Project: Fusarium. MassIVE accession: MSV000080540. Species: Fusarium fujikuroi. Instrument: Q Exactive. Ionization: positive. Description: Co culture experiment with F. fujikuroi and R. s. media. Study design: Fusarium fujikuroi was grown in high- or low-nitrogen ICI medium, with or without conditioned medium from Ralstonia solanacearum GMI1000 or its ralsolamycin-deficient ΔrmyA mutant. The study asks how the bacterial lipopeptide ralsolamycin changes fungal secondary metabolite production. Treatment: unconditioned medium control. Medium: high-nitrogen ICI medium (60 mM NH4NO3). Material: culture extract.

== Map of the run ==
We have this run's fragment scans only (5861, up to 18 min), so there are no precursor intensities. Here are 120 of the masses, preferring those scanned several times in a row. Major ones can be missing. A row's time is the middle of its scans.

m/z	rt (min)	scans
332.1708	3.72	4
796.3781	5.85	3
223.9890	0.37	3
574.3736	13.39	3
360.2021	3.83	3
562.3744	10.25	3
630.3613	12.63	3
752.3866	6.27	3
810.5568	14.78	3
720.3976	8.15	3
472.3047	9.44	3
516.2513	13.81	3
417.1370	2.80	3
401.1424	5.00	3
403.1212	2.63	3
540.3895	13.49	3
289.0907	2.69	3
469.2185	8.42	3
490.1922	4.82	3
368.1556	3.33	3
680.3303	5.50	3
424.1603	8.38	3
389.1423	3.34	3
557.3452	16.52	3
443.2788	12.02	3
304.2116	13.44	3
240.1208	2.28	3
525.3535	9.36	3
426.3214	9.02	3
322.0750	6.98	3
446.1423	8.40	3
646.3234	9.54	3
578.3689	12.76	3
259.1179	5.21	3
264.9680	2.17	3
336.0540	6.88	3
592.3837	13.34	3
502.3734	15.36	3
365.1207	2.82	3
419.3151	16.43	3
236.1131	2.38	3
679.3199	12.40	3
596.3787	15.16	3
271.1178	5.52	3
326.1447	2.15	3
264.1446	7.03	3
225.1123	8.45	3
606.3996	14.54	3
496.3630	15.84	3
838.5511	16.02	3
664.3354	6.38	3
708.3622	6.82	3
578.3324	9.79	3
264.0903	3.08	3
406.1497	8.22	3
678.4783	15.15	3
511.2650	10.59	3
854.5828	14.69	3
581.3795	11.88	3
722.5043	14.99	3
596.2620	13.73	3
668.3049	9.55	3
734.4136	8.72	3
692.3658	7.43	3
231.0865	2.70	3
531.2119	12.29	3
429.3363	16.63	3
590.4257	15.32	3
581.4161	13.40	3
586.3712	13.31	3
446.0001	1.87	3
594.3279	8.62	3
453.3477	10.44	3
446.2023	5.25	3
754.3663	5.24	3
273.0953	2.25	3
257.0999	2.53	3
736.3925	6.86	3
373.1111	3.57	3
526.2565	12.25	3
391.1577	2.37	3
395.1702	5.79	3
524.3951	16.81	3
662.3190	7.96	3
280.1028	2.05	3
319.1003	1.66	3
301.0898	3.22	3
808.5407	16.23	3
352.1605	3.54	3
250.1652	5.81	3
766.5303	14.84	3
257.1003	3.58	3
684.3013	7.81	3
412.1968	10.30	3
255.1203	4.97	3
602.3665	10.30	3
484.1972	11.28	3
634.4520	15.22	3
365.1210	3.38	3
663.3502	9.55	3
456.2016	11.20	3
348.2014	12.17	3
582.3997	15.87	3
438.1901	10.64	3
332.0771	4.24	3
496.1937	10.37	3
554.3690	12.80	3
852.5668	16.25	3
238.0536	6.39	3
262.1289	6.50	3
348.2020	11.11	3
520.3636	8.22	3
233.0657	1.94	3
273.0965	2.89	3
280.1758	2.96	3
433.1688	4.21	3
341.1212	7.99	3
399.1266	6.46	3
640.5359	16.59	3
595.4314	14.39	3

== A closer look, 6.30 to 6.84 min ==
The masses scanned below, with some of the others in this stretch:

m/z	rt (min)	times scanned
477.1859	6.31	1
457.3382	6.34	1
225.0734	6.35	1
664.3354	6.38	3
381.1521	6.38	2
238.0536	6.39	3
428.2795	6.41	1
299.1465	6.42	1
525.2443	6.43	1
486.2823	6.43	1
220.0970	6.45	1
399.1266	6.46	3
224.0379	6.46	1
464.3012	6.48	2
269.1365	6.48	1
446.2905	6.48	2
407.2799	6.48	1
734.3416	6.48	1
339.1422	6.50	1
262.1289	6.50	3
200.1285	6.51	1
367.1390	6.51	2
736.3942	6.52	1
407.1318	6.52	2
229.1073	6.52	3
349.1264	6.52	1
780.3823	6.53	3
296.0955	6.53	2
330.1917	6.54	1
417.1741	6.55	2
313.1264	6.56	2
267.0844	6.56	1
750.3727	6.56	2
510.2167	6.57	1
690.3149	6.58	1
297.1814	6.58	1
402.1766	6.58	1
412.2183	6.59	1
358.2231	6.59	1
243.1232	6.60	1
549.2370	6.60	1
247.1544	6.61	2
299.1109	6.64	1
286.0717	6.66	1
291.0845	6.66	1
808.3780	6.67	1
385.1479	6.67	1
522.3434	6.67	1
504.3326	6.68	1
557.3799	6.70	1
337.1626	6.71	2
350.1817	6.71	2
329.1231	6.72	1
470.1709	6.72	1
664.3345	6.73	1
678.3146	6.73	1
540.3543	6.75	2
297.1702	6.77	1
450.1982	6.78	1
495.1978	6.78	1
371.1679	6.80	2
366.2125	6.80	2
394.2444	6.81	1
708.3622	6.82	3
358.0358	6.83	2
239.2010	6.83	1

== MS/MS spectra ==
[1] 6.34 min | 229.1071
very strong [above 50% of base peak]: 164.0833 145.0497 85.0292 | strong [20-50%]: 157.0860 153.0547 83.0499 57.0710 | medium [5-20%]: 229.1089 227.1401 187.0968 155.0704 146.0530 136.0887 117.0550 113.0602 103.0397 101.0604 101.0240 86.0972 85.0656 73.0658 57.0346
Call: Losses from the precursor: C2H2O to 187.0968, C6H10O4 to 83.0499. Fragments with one fitting formula: 117.0550 C5H9O3+, 113.0602 C6H9O2+, 103.0397 C4H7O3+, 101.0604 C5H9O2+, 101.0240 C4H5O3+, 86.0972 C5H12N+, 85.0656 C5H9O+, 85.0292 C4H5O2+, 83.0499 C5H7O+, 73.0658 C4H9O+. Formula: undetermined. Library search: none.

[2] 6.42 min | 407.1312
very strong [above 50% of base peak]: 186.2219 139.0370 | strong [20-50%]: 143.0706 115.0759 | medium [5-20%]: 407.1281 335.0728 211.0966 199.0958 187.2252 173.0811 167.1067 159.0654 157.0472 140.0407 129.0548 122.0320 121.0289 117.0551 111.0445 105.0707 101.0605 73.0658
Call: Fragments with one fitting formula: 117.0551 C5H9O3+, 115.0759 C6H11O2+, 111.0445 C6H7O2+, 105.0707 C8H9+, 101.0605 C5H9O2+, 73.0658 C4H9O+. Formula: undetermined. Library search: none.

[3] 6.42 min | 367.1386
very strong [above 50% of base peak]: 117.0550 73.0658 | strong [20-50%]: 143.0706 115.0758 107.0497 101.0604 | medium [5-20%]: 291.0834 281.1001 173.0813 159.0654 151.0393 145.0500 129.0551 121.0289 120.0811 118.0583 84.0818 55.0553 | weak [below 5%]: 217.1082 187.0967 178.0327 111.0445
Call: Candidate ion formulas, none certain: C18H23O8+ 0.78. If right, neutral C18H22O8, [M+H]+. Assuming C18H23O8+: fragments: 217.1082 C10H17O5+, 187.0967 C9H15O4+, 173.0813 C8H13O4+, 159.0654 C7H11O4+, 151.0393 C8H7O3+, 145.0500 C6H9O4+, 129.0551 C6H9O3+, 121.0289 C7H5O2+, 117.0550 C5H9O3+, 115.0758 C6H11O2+, 111.0445 C6H7O2+, 107.0497 C7H7O+, 101.0604 C5H9O2+, 73.0658 C4H9O+, 55.0553 C4H7+. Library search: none.

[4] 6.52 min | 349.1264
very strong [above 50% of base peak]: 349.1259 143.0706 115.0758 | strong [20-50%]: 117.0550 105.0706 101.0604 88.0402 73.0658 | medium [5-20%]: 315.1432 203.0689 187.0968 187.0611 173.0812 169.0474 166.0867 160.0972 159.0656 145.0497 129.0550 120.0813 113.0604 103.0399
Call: Losses from the precursor: C6H10O4 to 203.0689. Fragments with one fitting formula: 160.0972 C7H14NO3+, 129.0550 C6H9O3+, 120.0813 C8H10N+, 117.0550 C5H9O3+, 115.0758 C6H11O2+, 113.0604 C6H9O2+, 105.0706 C8H9+, 103.0399 C4H7O3+, 101.0604 C5H9O2+, 88.0402 C3H6NO2+. Formula: undetermined. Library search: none.

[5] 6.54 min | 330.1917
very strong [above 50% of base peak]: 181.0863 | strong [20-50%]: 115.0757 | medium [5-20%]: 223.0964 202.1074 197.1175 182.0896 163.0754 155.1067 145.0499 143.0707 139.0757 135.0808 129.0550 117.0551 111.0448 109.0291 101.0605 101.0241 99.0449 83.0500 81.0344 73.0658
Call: Best ion formula, uncertain: C16H28NO6+. Confidence 0.72.
Annotated peaks:
202.1074 C9H16NO4+ (loss of C7H12O2)
197.1175 C11H17O3+ (loss of C5H11NO3)
181.0863 C10H13O3+ (loss of C6H15NO3)
163.0754 C10H11O2+
155.1067 C9H15O2+ (loss of C7H13NO4)
145.0499 C6H9O4+ (loss of C10H19NO2)
139.0757 C8H11O2+ (loss of C8H17NO4)
135.0808 C9H11O+ (loss of C7H17NO5)
129.0550 C6H9O3+
117.0551 C5H9O3+
115.0757 C6H11O2+
111.0448 C6H7O2+
109.0291 C6H5O2+
101.0605 C5H9O2+
101.0241 C4H5O3+
99.0449 C5H7O2+
83.0500 C5H7O+
81.0344 C5H5O+
73.0658 C4H9O+

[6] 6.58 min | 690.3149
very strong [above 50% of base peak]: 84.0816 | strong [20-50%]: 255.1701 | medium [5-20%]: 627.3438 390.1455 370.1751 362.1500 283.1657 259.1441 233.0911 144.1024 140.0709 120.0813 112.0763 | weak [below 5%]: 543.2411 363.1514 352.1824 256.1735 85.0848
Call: Fragments with one fitting formula: 144.1024 C7H14NO2+, 140.0709 C7H10NO2+, 120.0813 C8H10N+, 112.0763 C6H10NO+, 84.0816 C5H10N+. Commonly read as 84.0816 (lysine or pipecolate immonium), though other structures fit. Formula: undetermined. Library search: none.

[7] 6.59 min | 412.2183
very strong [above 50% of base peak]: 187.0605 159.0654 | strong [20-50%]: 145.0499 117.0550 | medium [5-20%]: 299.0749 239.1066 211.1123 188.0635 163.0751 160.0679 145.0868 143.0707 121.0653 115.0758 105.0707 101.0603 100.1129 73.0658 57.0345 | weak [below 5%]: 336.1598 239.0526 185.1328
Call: Fragments with one fitting formula: 145.0868 C7H13O3+, 121.0653 C8H9O+, 117.0550 C5H9O3+, 115.0758 C6H11O2+, 105.0707 C8H9+, 101.0603 C5H9O2+, 100.1129 C6H14N+. Formula: undetermined. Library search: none.

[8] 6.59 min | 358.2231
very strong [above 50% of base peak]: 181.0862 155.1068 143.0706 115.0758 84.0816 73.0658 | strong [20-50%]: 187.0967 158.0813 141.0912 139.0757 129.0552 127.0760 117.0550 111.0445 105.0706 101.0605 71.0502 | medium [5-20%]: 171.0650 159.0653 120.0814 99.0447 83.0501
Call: Candidate ion formulas, none certain: C18H32NO6+ 0.50. Assuming C18H32NO6+: fragments: 187.0967 C9H15O4+, 181.0862 C10H13O3+, 171.0650 C8H11O4+, 159.0653 C7H11O4+, 158.0813 C7H12NO3+, 155.1068 C9H15O2+, 141.0912 C8H13O2+, 139.0757 C8H11O2+, 129.0552 C6H9O3+, 127.0760 C7H11O2+, 117.0550 C5H9O3+, 115.0758 C6H11O2+, 111.0445 C6H7O2+, 105.0706 C8H9+, 101.0605 C5H9O2+, 99.0447 C5H7O2+, 83.0501 C5H7O+, 73.0658 C4H9O+, 71.0502 C4H7O+. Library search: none.

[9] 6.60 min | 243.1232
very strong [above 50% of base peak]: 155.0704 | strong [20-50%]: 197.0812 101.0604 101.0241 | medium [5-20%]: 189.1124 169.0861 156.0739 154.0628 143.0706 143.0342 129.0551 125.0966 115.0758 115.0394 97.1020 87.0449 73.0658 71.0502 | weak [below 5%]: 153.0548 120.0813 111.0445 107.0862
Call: Losses from the precursor: C2H6O to 197.0812. Fragments with one fitting formula: 129.0551 C6H9O3+, 125.0966 C8H13O+, 115.0758 C6H11O2+, 115.0394 C5H7O3+, 101.0604 C5H9O2+, 101.0241 C4H5O3+, 97.1020 C7H13+, 87.0449 C4H7O2+. Candidate ion formulas, none certain: C12H19O5+ 0.47. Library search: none.

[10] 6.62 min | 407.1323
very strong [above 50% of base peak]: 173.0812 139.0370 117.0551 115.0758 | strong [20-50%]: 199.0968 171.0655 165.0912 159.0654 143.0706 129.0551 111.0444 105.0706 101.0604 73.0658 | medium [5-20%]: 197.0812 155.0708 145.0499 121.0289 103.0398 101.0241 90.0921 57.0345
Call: Fragments with one fitting formula: 155.0708 C8H11O3+, 129.0551 C6H9O3+, 117.0551 C5H9O3+, 115.0758 C6H11O2+, 111.0444 C6H7O2+, 105.0706 C8H9+, 103.0398 C4H7O3+, 101.0604 C5H9O2+, 101.0241 C4H5O3+, 90.0921 C4H12NO+. Formula: undetermined. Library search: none.

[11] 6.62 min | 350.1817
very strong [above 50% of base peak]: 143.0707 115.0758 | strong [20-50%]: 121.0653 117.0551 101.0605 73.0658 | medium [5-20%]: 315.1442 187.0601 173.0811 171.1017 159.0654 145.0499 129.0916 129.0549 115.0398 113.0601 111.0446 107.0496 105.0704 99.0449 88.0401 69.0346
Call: Ion C15H28NO8+, likely [M+NH4]+ of C15H24O8; structure open. Confidence 0.84.
Annotated peaks:
315.1442 C15H23O7+ (loss of H2O + NH3)
187.0601 C8H11O5+ (loss of C7H17NO3)
173.0811 C8H13O4+ (loss of C7H15NO4)
171.1017 C9H15O3+ (loss of C6H13NO5)
159.0654 C7H11O4+ (loss of C8H17NO4)
145.0499 C6H9O4+
129.0916 C7H13O2+
129.0549 C6H9O3+
121.0653 C8H9O+
117.0551 C5H9O3+
115.0758 C6H11O2+
115.0398 C5H7O3+
113.0601 C6H9O2+
111.0446 C6H7O2+
107.0496 C7H7O+
105.0704 C8H9+
101.0605 C5H9O2+
99.0449 C5H7O2+
73.0658 C4H9O+
69.0346 C4H5O+

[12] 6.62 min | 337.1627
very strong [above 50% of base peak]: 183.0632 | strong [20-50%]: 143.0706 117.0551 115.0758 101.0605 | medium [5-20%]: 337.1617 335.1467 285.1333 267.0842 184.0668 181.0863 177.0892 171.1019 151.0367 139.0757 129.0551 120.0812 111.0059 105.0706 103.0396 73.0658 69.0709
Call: Fragments with one fitting formula: 129.0551 C6H9O3+, 120.0812 C8H10N+, 117.0551 C5H9O3+, 115.0758 C6H11O2+, 105.0706 C8H9+, 103.0396 C4H7O3+, 101.0605 C5H9O2+. Formula: undetermined. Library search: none.

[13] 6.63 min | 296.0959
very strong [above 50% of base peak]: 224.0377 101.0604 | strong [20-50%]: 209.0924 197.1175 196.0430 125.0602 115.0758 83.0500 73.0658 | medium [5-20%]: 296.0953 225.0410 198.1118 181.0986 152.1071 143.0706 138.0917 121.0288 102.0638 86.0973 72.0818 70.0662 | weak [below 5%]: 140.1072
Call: Reads as metal adduct ion. Confidence 0.52.

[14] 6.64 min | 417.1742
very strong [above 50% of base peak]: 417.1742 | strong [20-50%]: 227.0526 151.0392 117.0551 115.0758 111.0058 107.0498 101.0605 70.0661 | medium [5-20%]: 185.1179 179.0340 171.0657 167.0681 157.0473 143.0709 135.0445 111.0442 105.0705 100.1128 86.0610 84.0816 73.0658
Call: Fragments with one fitting formula: 117.0551 C5H9O3+, 115.0758 C6H11O2+, 111.0442 C6H7O2+, 107.0498 C7H7O+, 105.0705 C8H9+, 101.0605 C5H9O2+, 100.1128 C6H14N+, 86.0610 C4H8NO+, 84.0816 C5H10N+, 73.0658 C4H9O+. Commonly read as 84.0816 (lysine or pipecolate immonium), though other structures fit. Formula: undetermined. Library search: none.

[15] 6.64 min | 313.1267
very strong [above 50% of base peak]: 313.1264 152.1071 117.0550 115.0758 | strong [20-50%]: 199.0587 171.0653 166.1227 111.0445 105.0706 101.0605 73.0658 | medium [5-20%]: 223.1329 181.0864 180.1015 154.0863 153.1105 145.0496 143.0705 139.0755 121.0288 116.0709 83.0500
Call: Losses from the precursor: C5H8O4 to 181.0864. Fragments with one fitting formula: 117.0550 C5H9O3+, 116.0709 C5H10NO2+, 115.0758 C6H11O2+, 111.0445 C6H7O2+, 105.0706 C8H9+, 101.0605 C5H9O2+, 83.0500 C5H7O+. Formula: undetermined. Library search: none.

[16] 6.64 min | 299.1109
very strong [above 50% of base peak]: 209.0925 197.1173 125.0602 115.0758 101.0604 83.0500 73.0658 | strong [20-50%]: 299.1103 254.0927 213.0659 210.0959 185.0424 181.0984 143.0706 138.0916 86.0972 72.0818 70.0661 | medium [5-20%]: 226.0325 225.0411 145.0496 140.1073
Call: Fragments with one fitting formula: 140.1073 C8H14NO+, 138.0916 C8H12NO+, 125.0602 C7H9O2+, 115.0758 C6H11O2+, 101.0604 C5H9O2+, 86.0972 C5H12N+, 83.0500 C5H7O+, 73.0658 C4H9O+. Commonly read as 86.0972 (leucine or isoleucine immonium), though other structures fit. Candidate ion formulas, none certain: C8H20N4O6P+ 0.13. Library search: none.

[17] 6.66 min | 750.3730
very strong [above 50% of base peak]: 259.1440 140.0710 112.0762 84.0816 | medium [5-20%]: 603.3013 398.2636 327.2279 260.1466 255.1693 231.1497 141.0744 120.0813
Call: Fragments with one fitting formula: 140.0710 C7H10NO2+, 120.0813 C8H10N+, 112.0762 C6H10NO+, 84.0816 C5H10N+. Commonly read as 84.0816 (lysine or pipecolate immonium), though other structures fit. Formula: undetermined. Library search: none.

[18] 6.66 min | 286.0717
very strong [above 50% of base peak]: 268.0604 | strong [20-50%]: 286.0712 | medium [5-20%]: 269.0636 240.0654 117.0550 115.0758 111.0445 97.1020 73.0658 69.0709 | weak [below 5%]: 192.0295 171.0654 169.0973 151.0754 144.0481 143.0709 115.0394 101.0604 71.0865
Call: Candidate ion formulas, none certain: C15H12NO5+ 0.86. If right, neutral C15H11NO5, [M+H]+. Assuming C15H12NO5+: assigned product ions: 268.0604 C15H10NO4+, 240.0654 C14H10NO3+, 192.0295 C9H6NO4+, 115.0394 C5H7O3+, 111.0445 C6H7O2+. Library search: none.

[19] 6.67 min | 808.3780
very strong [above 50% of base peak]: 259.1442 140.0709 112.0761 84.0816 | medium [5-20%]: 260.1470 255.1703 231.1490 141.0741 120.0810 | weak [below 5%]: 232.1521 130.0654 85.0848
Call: Fragments with one fitting formula: 140.0709 C7H10NO2+, 120.0810 C8H10N+, 112.0761 C6H10NO+, 84.0816 C5H10N+. Commonly read as 84.0816 (lysine or pipecolate immonium), though other structures fit. Formula: undetermined. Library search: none.

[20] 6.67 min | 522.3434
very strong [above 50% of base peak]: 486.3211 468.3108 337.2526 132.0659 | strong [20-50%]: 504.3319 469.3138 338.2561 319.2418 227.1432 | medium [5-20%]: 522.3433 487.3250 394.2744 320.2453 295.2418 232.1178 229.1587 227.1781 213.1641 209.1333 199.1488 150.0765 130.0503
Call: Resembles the [M+H]+ spectrum of Glu-CA (CC(CCC(=O)NC(CCC(=O)O)C(=O)O)C1CCC2C3C(O)CC4CC(O)CCC4(C)C3CC(O)C12C, m/z 538.3374); the precursor differs by -O. That gives C29H47NO7 ([M+H]+). Reads as one oxygen fewer (a deoxy form). The formula is firmer than the structure.
Annotated peaks:
522.3433 C29H48NO7+ (precursor)
486.3211 C29H44NO5+ (loss of 2 H2O)
468.3108 C29H42NO4+ (loss of 3 H2O)
295.2418 C22H31+
229.1587 C16H21O+
227.1432 C16H19O+
213.1641 C16H21+
209.1333 C16H17+
199.1488 C15H19+
132.0659 C5H10NO3+
130.0503 C5H8NO3+

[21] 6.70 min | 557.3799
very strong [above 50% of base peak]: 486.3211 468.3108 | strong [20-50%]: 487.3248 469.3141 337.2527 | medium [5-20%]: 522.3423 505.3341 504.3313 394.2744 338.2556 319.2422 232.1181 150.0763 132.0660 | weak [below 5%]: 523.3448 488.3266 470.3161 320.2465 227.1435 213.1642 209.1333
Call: Ion C29H53N2O8+, likely [M+NH4]+ of C29H49NO8; structure open. Confidence 0.91. Class: Steroids and steroid derivatives.
Ranked candidates for C29H49NO8 [M+NH4]+:
0.21 CC(CCC(=O)NCC(=O)OCC(O)CO)C1CCC2C3C(O)CC4CC(O)CCC4(C)C3CC(O)C12C (in silico)
0.79 none of these
Annotated peaks:
522.3423 C29H48NO7+ (loss of H2O + NH3)
504.3313 C29H46NO6+ (loss of 2 H2O + NH3)
486.3211 C29H44NO5+
468.3108 C29H42NO4+
394.2744 C26H36NO2+
232.1181 C10H18NO5+
150.0763 C5H12NO4+
132.0660 C5H10NO3+

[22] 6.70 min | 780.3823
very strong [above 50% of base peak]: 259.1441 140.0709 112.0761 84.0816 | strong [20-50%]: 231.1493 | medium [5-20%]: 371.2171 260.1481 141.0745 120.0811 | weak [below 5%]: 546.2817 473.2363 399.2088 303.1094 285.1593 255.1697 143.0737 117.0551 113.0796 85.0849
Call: Fragments with one fitting formula: 140.0709 C7H10NO2+, 120.0811 C8H10N+, 112.0761 C6H10NO+, 84.0816 C5H10N+. Commonly read as 84.0816 (lysine or pipecolate immonium), though other structures fit. Formula: undetermined. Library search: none.

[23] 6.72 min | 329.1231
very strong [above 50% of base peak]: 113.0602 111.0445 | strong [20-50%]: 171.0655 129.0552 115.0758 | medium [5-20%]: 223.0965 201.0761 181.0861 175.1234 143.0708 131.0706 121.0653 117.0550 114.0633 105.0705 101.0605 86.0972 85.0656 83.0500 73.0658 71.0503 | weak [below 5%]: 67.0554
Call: Ion C15H21O8+, likely [M+H]+ of C15H20O8; structure open. Confidence 0.77.
Annotated peaks:
223.0965 C12H15O4+ (loss of C3H6O4)
201.0761 C9H13O5+ (loss of C6H8O3)
181.0861 C10H13O3+ (loss of C5H8O5)
171.0655 C8H11O4+ (loss of C7H10O4)
131.0706 C6H11O3+ (loss of C9H10O5)
129.0552 C6H9O3+
121.0653 C8H9O+
117.0550 C5H9O3+
115.0758 C6H11O2+
113.0602 C6H9O2+
111.0445 C6H7O2+
105.0705 C8H9+
101.0605 C5H9O2+
85.0656 C5H9O+
83.0500 C5H7O+
73.0658 C4H9O+
71.0503 C4H7O+
67.0554 C5H7+

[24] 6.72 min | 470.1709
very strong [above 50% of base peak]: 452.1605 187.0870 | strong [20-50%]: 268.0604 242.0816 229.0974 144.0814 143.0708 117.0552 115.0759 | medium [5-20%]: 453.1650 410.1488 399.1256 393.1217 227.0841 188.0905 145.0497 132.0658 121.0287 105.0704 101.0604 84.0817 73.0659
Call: Best ion formula, uncertain: C27H24N3O5+. Confidence 0.60.
Annotated peaks:
452.1605 C27H22N3O4+ (loss of H2O)
399.1256 C25H19O5+ (loss of C2H5N3)
268.0604 C15H10NO4+
242.0816 C14H12NO3+
229.0974 C13H13N2O2+
187.0870 C11H11N2O+
145.0497 C6H9O4+
144.0814 C10H10N+
132.0658 C5H10NO3+
121.0287 C7H5O2+
117.0552 C5H9O3+
115.0759 C6H11O2+
105.0704 C8H9+
101.0604 C5H9O2+
84.0817 C5H10N+
73.0659 C4H9O+

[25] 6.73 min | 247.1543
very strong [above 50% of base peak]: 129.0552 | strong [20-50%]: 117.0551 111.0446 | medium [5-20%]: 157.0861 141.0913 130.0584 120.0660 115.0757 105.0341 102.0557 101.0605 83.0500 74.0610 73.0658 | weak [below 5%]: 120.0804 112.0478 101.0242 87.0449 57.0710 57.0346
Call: Best ion formula, uncertain: C12H23O5+. Confidence 0.82.
Annotated peaks:
157.0861 C8H13O3+ (loss of C4H10O2)
141.0913 C8H13O2+ (loss of C4H10O3)
129.0552 C6H9O3+ (loss of C6H14O2)
117.0551 C5H9O3+ (loss of C7H14O2)
115.0757 C6H11O2+ (loss of C6H12O3)
111.0446 C6H7O2+
105.0341 C7H5O+
101.0605 C5H9O2+ (loss of C7H14O3)
101.0242 C4H5O3+ (loss of C8H18O2)
83.0500 C5H7O+ (loss of C7H16O4)
73.0658 C4H9O+ (loss of C8H14O4)

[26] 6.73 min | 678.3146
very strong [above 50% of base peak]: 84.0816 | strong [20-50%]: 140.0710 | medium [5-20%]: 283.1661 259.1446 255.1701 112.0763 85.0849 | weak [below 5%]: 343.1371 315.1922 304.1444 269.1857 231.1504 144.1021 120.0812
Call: Fragments with one fitting formula: 140.0710 C7H10NO2+, 112.0763 C6H10NO+, 84.0816 C5H10N+. Commonly read as 84.0816 (lysine or pipecolate immonium), though other structures fit. Formula: undetermined. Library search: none.

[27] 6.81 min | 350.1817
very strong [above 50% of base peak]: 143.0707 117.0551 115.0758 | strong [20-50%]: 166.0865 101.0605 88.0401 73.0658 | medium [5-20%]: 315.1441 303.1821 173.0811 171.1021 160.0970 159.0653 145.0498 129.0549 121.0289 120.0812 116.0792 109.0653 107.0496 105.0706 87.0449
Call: Best ion formula, uncertain: C15H28NO8+. Confidence 0.88.
Annotated peaks:
315.1441 C15H23O7+ (loss of H2O + NH3)
173.0811 C8H13O4+ (loss of C7H15NO4)
171.1021 C9H15O3+ (loss of C6H13NO5)
166.0865 C9H12NO2+
160.0970 C7H14NO3+ (loss of C8H14O5)
159.0653 C7H11O4+ (loss of C8H17NO4)
145.0498 C6H9O4+
129.0549 C6H9O3+
121.0289 C7H5O2+
117.0551 C5H9O3+
115.0758 C6H11O2+
109.0653 C7H9O+
107.0496 C7H7O+
105.0706 C8H9+
101.0605 C5H9O2+
87.0449 C4H7O2+
73.0658 C4H9O+

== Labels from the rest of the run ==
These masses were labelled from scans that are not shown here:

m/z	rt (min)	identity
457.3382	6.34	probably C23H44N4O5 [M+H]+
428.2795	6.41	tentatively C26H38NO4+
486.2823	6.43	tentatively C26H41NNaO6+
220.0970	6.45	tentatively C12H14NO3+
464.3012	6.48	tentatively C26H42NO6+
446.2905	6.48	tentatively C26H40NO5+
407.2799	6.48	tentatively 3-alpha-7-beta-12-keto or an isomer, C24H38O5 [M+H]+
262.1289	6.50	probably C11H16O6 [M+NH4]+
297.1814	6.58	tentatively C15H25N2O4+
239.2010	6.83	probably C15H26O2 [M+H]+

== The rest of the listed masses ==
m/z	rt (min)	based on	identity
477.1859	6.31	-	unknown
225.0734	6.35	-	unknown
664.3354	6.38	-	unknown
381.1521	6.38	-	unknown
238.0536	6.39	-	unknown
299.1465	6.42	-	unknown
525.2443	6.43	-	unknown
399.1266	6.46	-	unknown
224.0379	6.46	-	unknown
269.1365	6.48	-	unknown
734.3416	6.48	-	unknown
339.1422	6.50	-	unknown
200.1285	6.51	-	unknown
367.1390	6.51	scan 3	unknown
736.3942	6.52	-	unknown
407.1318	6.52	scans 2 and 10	unknown
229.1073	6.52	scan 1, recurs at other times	unknown (perhaps background, or a peak's tail)
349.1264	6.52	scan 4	unknown
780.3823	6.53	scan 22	unknown
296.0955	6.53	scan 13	probably a metal adduct ion
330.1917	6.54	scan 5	tentatively C16H28NO6+
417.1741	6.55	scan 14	unknown
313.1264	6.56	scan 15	unknown
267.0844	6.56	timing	probably [M+Na]+ of the molecule that gives 262.1289 (C11H16O6)
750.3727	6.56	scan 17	unknown
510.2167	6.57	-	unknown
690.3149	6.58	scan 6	unknown
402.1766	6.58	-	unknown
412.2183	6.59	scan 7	unknown
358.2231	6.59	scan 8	unknown
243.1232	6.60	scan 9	unknown
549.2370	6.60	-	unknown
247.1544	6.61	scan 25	tentatively C12H23O5+
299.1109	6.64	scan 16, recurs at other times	unknown (perhaps background, or a peak's tail)
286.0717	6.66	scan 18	unknown
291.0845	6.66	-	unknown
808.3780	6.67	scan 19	unknown
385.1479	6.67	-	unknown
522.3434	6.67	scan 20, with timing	probably [M+H-H2O]+ of the molecule that gives 557.3799 (C29H49NO8)
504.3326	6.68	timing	probably [M+H-2H2O]+ of the molecule that gives 557.3799 (C29H49NO8)
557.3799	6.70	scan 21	probably C29H49NO8 [M+NH4]+
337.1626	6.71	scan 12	unknown
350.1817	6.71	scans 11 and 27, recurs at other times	probably C15H24O8 [M+NH4]+ (perhaps background, or a peak's tail)
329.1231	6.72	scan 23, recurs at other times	probably C15H20O8 [M+H]+ (perhaps background, or a peak's tail)
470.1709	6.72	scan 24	tentatively C27H24N3O5+
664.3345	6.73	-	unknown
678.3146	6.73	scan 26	unknown
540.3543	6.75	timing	probably [M+H]+ of the molecule that gives 557.3799 (C29H49NO8)
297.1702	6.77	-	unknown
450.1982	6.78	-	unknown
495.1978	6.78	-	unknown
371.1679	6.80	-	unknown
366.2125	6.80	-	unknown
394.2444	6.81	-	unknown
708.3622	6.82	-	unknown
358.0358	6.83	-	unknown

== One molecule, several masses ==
- At 6.50 min, 2 masses probably come from one molecule, C11H16O6: 262.1289 [M+NH4]+ and 267.0844 [M+Na]+.
- At 6.70 min, 4 masses probably come from one molecule, C29H49NO8: 557.3799 [M+NH4]+, 540.3543 [M+H]+, 522.3434 [M+H-H2O]+ and 504.3326 [M+H-2H2O]+.